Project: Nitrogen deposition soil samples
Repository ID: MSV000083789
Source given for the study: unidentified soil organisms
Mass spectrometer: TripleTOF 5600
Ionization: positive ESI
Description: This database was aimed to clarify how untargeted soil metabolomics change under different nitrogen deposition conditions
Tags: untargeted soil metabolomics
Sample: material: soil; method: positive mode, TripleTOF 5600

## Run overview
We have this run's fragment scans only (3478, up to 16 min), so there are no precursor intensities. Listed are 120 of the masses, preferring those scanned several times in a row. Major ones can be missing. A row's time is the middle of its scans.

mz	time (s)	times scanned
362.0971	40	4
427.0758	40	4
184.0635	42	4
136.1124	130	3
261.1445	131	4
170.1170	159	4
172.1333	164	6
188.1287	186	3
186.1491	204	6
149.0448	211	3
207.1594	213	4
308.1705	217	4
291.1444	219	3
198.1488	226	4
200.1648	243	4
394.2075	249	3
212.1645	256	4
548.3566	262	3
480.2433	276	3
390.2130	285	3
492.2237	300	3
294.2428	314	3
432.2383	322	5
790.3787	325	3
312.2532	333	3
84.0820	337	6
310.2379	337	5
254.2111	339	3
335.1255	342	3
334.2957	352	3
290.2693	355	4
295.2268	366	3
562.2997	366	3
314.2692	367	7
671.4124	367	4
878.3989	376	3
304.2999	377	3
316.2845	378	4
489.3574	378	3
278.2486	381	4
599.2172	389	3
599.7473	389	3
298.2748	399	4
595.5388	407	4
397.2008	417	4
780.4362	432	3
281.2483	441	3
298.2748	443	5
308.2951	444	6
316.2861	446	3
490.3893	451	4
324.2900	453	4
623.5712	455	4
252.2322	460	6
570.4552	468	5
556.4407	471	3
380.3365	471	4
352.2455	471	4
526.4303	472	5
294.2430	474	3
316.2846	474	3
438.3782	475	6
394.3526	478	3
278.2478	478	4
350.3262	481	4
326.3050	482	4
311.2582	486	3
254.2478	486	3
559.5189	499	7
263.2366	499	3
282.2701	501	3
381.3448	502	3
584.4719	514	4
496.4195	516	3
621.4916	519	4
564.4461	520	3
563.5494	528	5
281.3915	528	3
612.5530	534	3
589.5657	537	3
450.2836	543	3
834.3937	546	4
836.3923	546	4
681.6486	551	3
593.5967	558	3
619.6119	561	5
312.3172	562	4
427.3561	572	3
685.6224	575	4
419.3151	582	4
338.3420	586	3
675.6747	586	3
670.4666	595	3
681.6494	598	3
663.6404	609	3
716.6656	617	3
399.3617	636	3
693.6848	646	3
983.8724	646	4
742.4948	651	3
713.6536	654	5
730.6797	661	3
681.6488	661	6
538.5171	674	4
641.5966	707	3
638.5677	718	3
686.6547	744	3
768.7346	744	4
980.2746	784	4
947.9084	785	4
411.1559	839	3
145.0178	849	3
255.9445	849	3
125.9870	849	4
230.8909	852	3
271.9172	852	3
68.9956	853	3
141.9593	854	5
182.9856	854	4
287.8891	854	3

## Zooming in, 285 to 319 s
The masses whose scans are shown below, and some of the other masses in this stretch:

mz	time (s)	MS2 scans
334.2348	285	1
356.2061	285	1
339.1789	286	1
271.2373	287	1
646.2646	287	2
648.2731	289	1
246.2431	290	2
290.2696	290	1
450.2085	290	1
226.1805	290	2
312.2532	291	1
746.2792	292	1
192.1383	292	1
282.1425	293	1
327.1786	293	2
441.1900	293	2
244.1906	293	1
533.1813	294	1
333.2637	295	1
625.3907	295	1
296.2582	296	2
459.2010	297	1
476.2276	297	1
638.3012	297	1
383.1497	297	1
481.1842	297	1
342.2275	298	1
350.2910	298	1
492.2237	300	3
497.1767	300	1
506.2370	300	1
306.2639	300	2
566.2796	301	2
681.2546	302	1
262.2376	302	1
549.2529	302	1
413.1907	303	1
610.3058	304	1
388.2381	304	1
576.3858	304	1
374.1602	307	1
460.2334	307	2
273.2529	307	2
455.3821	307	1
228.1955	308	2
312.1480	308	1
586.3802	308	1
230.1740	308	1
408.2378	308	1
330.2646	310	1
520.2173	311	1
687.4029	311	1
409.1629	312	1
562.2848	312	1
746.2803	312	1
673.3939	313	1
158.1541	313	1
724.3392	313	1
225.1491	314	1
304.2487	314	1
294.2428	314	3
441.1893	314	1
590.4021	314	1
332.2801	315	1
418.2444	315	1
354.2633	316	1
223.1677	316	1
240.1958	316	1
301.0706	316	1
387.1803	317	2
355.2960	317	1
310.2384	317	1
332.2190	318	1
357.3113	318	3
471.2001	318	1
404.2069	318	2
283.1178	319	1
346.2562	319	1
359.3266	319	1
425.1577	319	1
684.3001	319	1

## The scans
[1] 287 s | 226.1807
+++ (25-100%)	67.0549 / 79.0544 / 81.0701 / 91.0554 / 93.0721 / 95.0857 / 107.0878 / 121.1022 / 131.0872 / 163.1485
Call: The ion is C13H24NO2+. (p = 1.00).
Peak assignments: 163.1485 C12H19+ (loss of CH5NO2); 131.0872 C10H11+; 121.1022 C9H13+; 95.0857 C7H11+; 91.0554 C7H7+; 81.0701 C6H9+; 79.0544 C6H7+; 67.0549 C5H7+

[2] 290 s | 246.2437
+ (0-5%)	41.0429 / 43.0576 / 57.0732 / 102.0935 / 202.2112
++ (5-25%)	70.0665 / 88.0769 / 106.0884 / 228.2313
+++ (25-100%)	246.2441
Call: The ion is C14H32NO2+. A better scan would help confirm this. (p = 0.97).
Peak assignments: 246.2441 C14H32NO2+ (precursor); 228.2313 C14H30NO+ (loss of H2O); 88.0769 C4H10NO+; 70.0665 C4H8N+
Chance of each structure: 2-[decyl(2-hydroxyethyl)amino]ethanol, CCCCCCCCCCN(CCO)CCO as [M+H]+ 0.47; Myristic acid, CCCCCCCCCCCCCC(=O)O as [M+NH4]+ 0.15; 2-[2-hydroxyethyl(8-methylnonyl)amino]ethanol, CC(C)CCCCCCCN(CCO)CCO as [M+H]+ 0.03; other 0.35

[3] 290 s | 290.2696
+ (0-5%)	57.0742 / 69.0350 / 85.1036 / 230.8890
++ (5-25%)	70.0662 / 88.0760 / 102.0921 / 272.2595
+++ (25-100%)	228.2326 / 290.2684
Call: Ion C16H36NO3+, likely [M+H]+ of C16H35NO3; structure open. (p = 0.79).
Peak assignments: 290.2684 C16H36NO3+ (precursor); 272.2595 C16H34NO2+ (loss of H2O); 228.2326 C14H30NO+ (loss of C2H6O2); 102.0921 C5H12NO+; 88.0760 C4H10NO+; 70.0662 C4H8N+
Chance of each structure for C16H35NO3 [M+H]+: N,N-bis(2-hydroxyethyl)dodecan-1-amine oxide, CCCCCCCCCCCC[N+]([O-])(CCO)CCO 0.23; 2-[decyl-[2-(2-hydroxyethoxy)ethyl]amino]ethanol, CCCCCCCCCCN(CCO)CCOCCO 0.21; 1-[bis(2-hydroxyethyl)amino]dodecan-2-ol, CCCCCCCCCCC(O)CN(CCO)CCO 0.05; other 0.51

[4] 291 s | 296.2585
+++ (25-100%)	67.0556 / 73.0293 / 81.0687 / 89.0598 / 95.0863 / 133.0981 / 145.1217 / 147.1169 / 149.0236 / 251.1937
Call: Tentative composition C18H34NO2+. (p = 0.86).
Peak assignments: 147.1169 C11H15+; 145.1217 C8H17O2+; 95.0863 C7H11+; 81.0687 C6H9+; 73.0293 C3H5O2+; 67.0556 C5H7+

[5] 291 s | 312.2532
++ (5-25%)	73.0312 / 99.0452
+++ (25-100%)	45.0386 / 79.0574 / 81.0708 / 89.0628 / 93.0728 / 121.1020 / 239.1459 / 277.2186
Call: Comes out with scan 3, and the two masses fit one molecule, C16H35NO3, as [M+H]+ there and [M+Na]+ here. So this ion is probably C16H35NNaO3+.

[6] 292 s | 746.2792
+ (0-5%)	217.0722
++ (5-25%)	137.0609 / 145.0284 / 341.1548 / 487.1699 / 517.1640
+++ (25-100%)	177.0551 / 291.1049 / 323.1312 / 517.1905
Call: The ion is C40H44NO13+. (p = 0.98).
Peak assignments: 341.1548 C24H21O2+; 217.0722 C9H13O6+; 177.0551 C10H9O3+; 145.0284 C9H5O2+; 137.0609 C8H9O2+

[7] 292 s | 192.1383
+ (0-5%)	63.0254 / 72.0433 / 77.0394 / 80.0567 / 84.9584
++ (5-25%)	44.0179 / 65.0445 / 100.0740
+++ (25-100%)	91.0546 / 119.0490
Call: The ion is C12H18NO+. (p = 1.00). Likely class: Benzene and substituted derivatives.
Peak assignments: 119.0490 C8H7O+ (loss of C4H11N); 91.0546 C7H7+

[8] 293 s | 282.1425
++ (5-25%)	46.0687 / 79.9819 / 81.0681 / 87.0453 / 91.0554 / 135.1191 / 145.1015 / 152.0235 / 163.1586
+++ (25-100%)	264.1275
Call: By mass alone: 87.0453 C4H7O2+. Formula: undetermined. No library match.

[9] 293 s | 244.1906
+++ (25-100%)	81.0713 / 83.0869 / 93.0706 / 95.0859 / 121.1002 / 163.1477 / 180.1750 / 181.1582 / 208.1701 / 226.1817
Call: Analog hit: Brassylic acid | O=C(O)CCCCCCCCCCCC(=O)O | [M+H]+ | delta -0.9840 | +HN -O. That gives C13H25NO3 ([M+H]+). Suggests O replaced by NH (such as acid to amide). Treat the relationship as a lead only.
Peak assignments: 226.1817 C13H24NO2+ (loss of H2O); 208.1701 C13H22NO+ (loss of 2 H2O); 181.1582 C12H21O+ (loss of CH5NO2); 180.1750 C12H22N+ (loss of CH2O2 + H2O); 163.1477 C12H19+; 121.1002 C9H13+; 95.0859 C7H11+; 93.0706 C7H9+; 83.0869 C6H11+; 81.0713 C6H9+

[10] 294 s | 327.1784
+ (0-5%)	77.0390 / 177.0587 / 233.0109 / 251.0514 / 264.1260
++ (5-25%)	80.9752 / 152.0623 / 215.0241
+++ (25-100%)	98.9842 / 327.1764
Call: Tentative composition C15H28NaO6+. Another ion of the same compound would help confirm this. (p = 0.85).
Peak assignments: 327.1764 C15H28NaO6+ (precursor); 77.0390 C6H5+

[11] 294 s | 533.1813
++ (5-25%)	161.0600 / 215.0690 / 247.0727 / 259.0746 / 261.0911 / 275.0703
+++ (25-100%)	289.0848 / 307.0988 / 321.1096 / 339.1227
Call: Candidate ion formulas, none certain: C31H25N4O5+, score 0.14. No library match.

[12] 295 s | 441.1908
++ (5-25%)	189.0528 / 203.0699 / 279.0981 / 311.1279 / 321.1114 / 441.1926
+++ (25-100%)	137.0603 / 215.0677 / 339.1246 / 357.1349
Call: Ion C25H29O7+, likely [M+H]+ of C25H28O7; structure open. A better scan would help confirm this. (p = 0.76).
Peak assignments: 441.1926 C25H29O7+ (precursor); 357.1349 C20H21O6+ (loss of C5H8O); 339.1246 C20H19O5+; 321.1114 C20H17O4+; 311.1279 C19H19O4+; 203.0699 C12H11O3+; 189.0528 C11H9O3+; 137.0603 C8H9O2+
Chance of each structure for C25H28O7 [M+H]+: COc1cc(C2Oc3c(OC)cc(C=CC=O)cc3C2COC(=O)CC(C)C)ccc1O 0.31; other 0.69

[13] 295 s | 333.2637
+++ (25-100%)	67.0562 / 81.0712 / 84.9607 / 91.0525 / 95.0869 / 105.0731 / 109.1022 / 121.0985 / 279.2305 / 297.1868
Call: Tentative composition C18H37O5+. Much of the strong signal is not assigned to this ion.

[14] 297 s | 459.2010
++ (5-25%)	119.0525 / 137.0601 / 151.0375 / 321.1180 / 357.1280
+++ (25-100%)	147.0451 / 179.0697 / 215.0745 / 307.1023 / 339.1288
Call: Tentative composition C25H31O8+. Another ion of the same compound would help confirm this. Much of the strong signal is not assigned to this ion.

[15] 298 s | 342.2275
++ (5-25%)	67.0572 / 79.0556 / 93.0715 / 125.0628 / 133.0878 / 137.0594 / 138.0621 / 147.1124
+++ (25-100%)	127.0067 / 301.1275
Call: By mass alone: 93.0715 C7H9+, 79.0556 C6H7+. Formula: undetermined. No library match.

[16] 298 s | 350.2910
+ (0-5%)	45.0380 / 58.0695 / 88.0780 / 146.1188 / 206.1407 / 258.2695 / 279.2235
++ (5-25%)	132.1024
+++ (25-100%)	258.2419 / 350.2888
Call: Tentative composition C18H40NO5+. (p = 0.58).
Peak assignments: 350.2888 C18H40NO5+ (precursor); 258.2419 C15H32NO2+ (loss of C3H8O3); 206.1407 C9H20NO4+; 146.1188 C7H16NO2+; 132.1024 C6H14NO2+
Chance of each structure for C18H40NO5 [M]+: CCCCCCCCCC[N+](CCO)(CC(O)CO)CC(O)CO (in silico) 0.15; other 0.85

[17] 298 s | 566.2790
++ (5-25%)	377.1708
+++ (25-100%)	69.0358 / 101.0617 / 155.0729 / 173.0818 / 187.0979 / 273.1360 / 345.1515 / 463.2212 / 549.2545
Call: The ion is C25H44NO13+. (p = 0.94).
Peak assignments: 549.2545 C25H41O13+ (loss of NH3); 345.1515 C16H25O8+; 187.0979 C9H15O4+; 173.0818 C8H13O4+

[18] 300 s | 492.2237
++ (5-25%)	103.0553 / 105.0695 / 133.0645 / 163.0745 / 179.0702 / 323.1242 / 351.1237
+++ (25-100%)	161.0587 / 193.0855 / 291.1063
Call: Ion C25H34NO9+, likely [M+NH4]+ of C25H30O9; structure open. (p = 0.97). Likely class: Phenols.
Peak assignments: 291.1063 C12H19O8+; 193.0855 C11H13O3+; 179.0702 C10H11O3+; 163.0745 C10H11O2+; 161.0587 C10H9O2+; 133.0645 C9H9O+; 105.0695 C8H9+; 103.0553 C8H7+
Chance of each structure for C25H30O9 [M+NH4]+: COCC=Cc1ccc(OC(COC(C)=O)C(OC(C)=O)c2ccc(O)c(OC)c2)c(OC)c1 (in silico) 0.09; COc1cc(C(OC)C(COC(C)=O)Oc2ccc(C=CCOC(C)=O)cc2OC)ccc1O (in silico) 0.08; other 0.83

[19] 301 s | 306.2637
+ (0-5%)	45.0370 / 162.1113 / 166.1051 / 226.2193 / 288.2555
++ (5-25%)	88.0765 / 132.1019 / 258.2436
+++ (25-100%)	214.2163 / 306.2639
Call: Tentative composition C16H36NO4+. (p = 0.89).
Peak assignments: 306.2639 C16H36NO4+ (precursor); 288.2555 C16H34NO3+ (loss of H2O); 258.2436 C15H32NO2+ (loss of CH4O2); 214.2163 C13H28NO+ (loss of C3H8O3); 162.1113 C7H16NO3+; 132.1019 C6H14NO2+; 88.0765 C4H10NO+
Chance of each structure for C16H35NO4 [M+H]+: 3-[decyl(2,3-dihydroxypropyl)amino]propane-1,2-diol, CCCCCCCCCCN(CC(O)CO)CC(O)CO 0.09; CCCCCCCCCC[N+]([O-])(CCO)CCOCCO (in silico) 0.06; other 0.85

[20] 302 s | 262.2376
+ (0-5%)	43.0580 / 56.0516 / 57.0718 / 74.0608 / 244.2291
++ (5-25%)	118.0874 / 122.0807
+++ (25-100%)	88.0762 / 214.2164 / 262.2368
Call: Tentatively N,N-bis(2-hydroxyethyl)decan-1-amine oxide, CCCCCCCCCC[N+]([O-])(CCO)CCO or a related isomer (C14H31NO3, [M+H]+). (p = 0.63).
Peak assignments: 262.2368 C14H32NO3+ (precursor); 244.2291 C14H30NO2+ (loss of H2O); 214.2164 C13H28NO+ (loss of CH4O2); 122.0807 C4H12NO3+; 118.0874 C5H12NO2+; 88.0762 C4H10NO+; 74.0608 C3H8NO+

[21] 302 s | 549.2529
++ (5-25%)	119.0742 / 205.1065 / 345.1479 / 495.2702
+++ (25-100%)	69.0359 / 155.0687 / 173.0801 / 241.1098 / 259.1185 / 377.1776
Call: Tentative composition C25H41O13+. A better scan would help confirm this.

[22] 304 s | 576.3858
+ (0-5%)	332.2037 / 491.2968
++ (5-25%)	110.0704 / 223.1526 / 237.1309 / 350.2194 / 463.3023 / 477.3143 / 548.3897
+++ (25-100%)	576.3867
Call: Tentative composition C29H50N7O5+. (p = 0.58).
Peak assignments: 576.3867 C29H50N7O5+ (precursor); 548.3897 C28H50N7O4+ (loss of CO); 491.2968 C24H39N6O5+ (loss of C5H11N); 477.3143 C24H41N6O4+ (loss of C5H9NO); 350.2194 C17H28N5O3+; 332.2037 C12H26N7O4+; 237.1309 C6H17N6O4+; 110.0704 C5H8N3+

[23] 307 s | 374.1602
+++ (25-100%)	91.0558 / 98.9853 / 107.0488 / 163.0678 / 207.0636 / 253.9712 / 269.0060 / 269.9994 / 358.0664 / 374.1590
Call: Tentative composition C20H24NO6+. A better scan would help confirm this. Much of the strong signal is not assigned to this ion.

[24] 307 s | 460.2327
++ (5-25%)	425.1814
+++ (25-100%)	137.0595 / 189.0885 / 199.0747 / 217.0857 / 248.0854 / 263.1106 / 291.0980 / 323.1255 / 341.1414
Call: The ion is C25H34NO7+.

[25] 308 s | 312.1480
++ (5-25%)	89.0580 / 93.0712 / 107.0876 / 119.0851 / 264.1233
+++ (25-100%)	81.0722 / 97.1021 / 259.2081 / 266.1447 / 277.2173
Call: Mass differences fit CH2O2 to 266.1447. By mass alone: 97.1021 C7H13+, 93.0712 C7H9+. Formula: undetermined. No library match.

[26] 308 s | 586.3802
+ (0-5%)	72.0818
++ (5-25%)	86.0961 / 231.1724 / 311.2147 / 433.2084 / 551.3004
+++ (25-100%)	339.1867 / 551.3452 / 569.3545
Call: Mass differences fit NH3 to 569.3545, H2O + NH3 to 551.3452. By mass alone: 86.0961 C5H12N+. Commonly read as 86.0961 (leucine or isoleucine immonium), though other structures fit. Candidate ion formulas, none certain: C33H52N3O6+, score 0.18. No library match.

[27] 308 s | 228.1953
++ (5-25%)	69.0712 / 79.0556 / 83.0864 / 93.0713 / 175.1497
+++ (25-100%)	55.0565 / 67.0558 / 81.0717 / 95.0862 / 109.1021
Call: The ion is C13H26NO2+. (p = 1.00).
Peak assignments: 175.1497 C13H19+ (loss of 2 H2O + NH3); 109.1021 C8H13+; 95.0862 C7H11+; 93.0713 C7H9+; 83.0864 C6H11+; 79.0556 C6H7+; 69.0712 C5H9+; 67.0558 C5H7+

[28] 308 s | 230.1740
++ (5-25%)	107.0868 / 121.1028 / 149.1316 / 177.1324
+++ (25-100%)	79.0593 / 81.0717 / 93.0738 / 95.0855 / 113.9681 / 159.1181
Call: Tentative composition C12H24NO3+. Much of the strong signal is not assigned to this ion.

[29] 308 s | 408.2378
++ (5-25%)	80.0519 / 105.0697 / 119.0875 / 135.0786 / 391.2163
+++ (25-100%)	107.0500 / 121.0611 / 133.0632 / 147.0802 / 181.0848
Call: Ion C22H34NO6+, likely [M+NH4]+ of C22H30O6; structure open. (p = 0.98).
Peak assignments: 181.0848 C10H13O3+; 147.0802 C10H11O+; 133.0632 C9H9O+; 107.0500 C7H7O+; 105.0697 C8H9+

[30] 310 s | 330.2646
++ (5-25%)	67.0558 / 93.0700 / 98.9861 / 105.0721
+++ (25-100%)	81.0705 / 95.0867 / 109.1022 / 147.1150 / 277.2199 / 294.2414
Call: Tentative composition C18H36NO4+.

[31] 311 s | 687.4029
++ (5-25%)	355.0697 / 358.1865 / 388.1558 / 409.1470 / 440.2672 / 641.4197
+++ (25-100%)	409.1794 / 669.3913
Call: Mass differences fit H2O to 669.3913. Candidate ion formulas, none certain: C34H59N2O12+, score 0.12. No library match.

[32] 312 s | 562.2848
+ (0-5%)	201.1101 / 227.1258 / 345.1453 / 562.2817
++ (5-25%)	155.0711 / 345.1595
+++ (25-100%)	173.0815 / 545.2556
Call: Tentative composition C26H44NO12+. (p = 0.69).
Peak assignments: 562.2817 C26H44NO12+ (precursor); 545.2556 C26H41O12+ (loss of NH3); 173.0815 C8H13O4+; 155.0711 C8H11O3+

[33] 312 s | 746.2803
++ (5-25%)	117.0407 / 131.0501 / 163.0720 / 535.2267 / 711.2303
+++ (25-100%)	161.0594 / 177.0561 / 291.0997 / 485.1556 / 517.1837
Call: Ion C40H44NO13+, likely [M+NH4]+ of C40H40O13; structure open. (p = 0.95).
Peak assignments: 535.2267 C38H31O3+; 517.1837 C30H29O8+; 485.1556 C29H25O7+; 291.0997 C19H15O3+; 177.0561 C10H9O3+; 161.0594 C10H9O2+; 131.0501 C9H7O+
Chance of each structure for C40H40O13 [M+NH4]+: COc1cc(C=CC(=O)OCC=Cc2ccc(OC(COC(=O)C=Cc3ccc(O)c(OC)c3)C(O)c3ccc(O)c(OC)c3)c(OC)c2)ccc1O (in silico) 0.22; other 0.78

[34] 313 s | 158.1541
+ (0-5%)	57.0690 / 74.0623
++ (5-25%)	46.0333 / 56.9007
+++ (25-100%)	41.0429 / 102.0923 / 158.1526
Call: Tentative composition C9H20NO+. This spectrum alone may not be enough to confirm it.

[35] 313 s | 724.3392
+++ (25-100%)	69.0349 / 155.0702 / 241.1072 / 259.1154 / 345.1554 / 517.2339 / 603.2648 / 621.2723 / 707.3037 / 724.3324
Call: Tentative composition C32H54NO17+. A better scan would help confirm this. (p = 0.74).
Peak assignments: 724.3324 C32H54NO17+ (precursor); 621.2723 C28H45O15+; 603.2648 C28H43O14+; 345.1554 C16H25O8+; 259.1154 C12H19O6+; 241.1072 C12H17O5+; 155.0702 C8H11O3+; 69.0349 C4H5O+

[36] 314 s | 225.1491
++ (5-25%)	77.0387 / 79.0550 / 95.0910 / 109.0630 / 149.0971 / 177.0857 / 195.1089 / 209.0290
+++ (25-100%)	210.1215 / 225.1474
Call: The ion is C13H21O3+. A better scan would help confirm this.

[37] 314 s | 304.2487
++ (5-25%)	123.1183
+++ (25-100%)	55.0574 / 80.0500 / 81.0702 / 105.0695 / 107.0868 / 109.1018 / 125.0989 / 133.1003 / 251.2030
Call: Tentative composition C16H34NO4+. Another ion of the same compound would help confirm this. (p = 0.77).
Peak assignments: 251.2030 C16H27O2+ (loss of 2 H2O + NH3); 133.1003 C10H13+; 123.1183 C9H15+; 109.1018 C8H13+; 107.0868 C8H11+; 105.0695 C8H9+; 81.0702 C6H9+; 80.0500 C5H6N+

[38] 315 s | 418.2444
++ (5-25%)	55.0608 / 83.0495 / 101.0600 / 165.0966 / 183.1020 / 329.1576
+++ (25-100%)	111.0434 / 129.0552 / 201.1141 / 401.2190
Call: The ion is C20H36NO8+. (p = 1.00).
Peak assignments: 401.2190 C20H33O8+ (loss of NH3); 329.1576 C16H25O7+ (loss of C4H11NO); 201.1141 C10H17O4+; 183.1020 C10H15O3+; 129.0552 C6H9O3+; 111.0434 C6H7O2+; 101.0600 C5H9O2+; 83.0495 C5H7O+

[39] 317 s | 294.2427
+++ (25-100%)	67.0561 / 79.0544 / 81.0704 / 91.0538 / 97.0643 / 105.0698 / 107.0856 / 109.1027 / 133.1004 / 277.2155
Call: The ion is C18H32NO2+. (p = 0.99).
Peak assignments: 277.2155 C18H29O2+ (loss of NH3); 133.1004 C10H13+; 109.1027 C8H13+; 107.0856 C8H11+; 105.0698 C8H9+; 97.0643 C6H9O+; 91.0538 C7H7+; 81.0704 C6H9+; 79.0544 C6H7+

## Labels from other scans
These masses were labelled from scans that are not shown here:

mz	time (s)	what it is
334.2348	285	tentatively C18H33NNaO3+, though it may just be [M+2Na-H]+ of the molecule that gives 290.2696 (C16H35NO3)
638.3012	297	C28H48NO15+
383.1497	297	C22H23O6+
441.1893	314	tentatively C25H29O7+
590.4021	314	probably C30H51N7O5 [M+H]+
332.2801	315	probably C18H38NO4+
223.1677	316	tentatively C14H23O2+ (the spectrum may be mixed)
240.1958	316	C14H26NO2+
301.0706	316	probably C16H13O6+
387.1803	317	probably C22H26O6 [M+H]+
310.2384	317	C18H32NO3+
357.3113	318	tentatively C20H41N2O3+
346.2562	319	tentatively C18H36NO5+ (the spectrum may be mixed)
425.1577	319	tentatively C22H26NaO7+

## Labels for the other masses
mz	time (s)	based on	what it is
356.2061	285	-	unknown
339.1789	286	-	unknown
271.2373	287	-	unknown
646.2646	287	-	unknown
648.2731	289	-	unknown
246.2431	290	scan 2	probably C14H32NO2+
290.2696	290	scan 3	probably C16H35NO3 [M+H]+
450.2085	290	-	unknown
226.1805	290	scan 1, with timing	probably [M+H-H2O]+ of the molecule that gives 244.1906 (C13H25NO3)
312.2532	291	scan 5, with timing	probably [M+Na]+ of the molecule that gives 290.2696 (C16H35NO3)
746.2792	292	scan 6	C40H44NO13+
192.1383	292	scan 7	C12H18NO+
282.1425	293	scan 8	unknown
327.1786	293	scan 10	tentatively C15H28NaO6+
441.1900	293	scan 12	probably C25H28O7 [M+H]+
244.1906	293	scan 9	probably C13H25NO3 [M+H]+
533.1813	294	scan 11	unknown
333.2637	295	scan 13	tentatively C18H37O5+ (the spectrum may be mixed)
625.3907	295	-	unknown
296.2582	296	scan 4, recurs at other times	tentatively C18H34NO2+ (perhaps background, or a peak's tail)
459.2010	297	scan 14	tentatively C25H31O8+ (the spectrum may be mixed)
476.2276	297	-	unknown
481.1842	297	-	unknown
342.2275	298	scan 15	unknown
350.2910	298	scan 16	tentatively C18H40NO5+
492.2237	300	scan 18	probably C25H30O9 [M+NH4]+
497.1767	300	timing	probably [M+Na]+ of the molecule that gives 492.2237 (C25H30O9)
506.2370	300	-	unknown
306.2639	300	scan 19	tentatively C16H36NO4+
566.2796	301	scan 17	C25H44NO13+
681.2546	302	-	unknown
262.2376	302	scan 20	tentatively N,N-bis(2-hydroxyethyl)decan-1-amine oxide or an isomer, C14H31NO3 [M+H]+, usually a lab contaminant
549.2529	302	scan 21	tentatively C25H41O13+
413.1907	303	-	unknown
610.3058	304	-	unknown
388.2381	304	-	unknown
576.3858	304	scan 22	tentatively C29H50N7O5+
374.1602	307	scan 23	tentatively C20H24NO6+ (the spectrum may be mixed)
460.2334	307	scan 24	probably C25H34NO7+
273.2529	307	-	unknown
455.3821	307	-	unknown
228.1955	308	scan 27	C13H26NO2+
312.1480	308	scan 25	unknown
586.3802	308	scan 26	unknown
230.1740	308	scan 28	tentatively C12H24NO3+ (the spectrum may be mixed)
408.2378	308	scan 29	probably C22H30O6 [M+NH4]+
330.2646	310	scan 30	tentatively C18H36NO4+
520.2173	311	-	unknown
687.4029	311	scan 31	unknown
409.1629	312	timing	probably [M+Na]+ of the molecule that gives 387.1803 (C22H26O6)
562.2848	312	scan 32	tentatively C26H44NO12+
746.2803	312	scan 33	probably C40H40O13 [M+NH4]+
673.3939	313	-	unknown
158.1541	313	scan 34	tentatively C9H20NO+
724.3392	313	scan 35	tentatively C32H54NO17+
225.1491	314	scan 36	probably C13H21O3+
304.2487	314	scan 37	tentatively C16H34NO4+
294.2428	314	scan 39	C18H32NO2+
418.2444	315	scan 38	C20H36NO8+
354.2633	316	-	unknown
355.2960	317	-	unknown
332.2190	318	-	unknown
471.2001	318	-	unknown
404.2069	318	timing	probably [M+NH4]+ of the molecule that gives 387.1803 (C22H26O6)
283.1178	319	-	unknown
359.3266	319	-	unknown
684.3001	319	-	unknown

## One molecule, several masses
- At 290 s, 2 masses probably come from one molecule, C16H35NO3: 290.2696 [M+H]+ and 312.2532 [M+Na]+.
- At 293 s, 2 masses probably come from one molecule, C13H25NO3: 244.1906 [M+H]+ and 226.1805 [M+H-H2O]+.
- At 300 s, 2 masses probably come from one molecule, C25H30O9: 492.2237 [M+NH4]+ and 497.1767 [M+Na]+.
- At 317 s, 3 masses probably come from one molecule, C22H26O6: 387.1803 [M+H]+, 409.1629 [M+Na]+ and 404.2069 [M+NH4]+.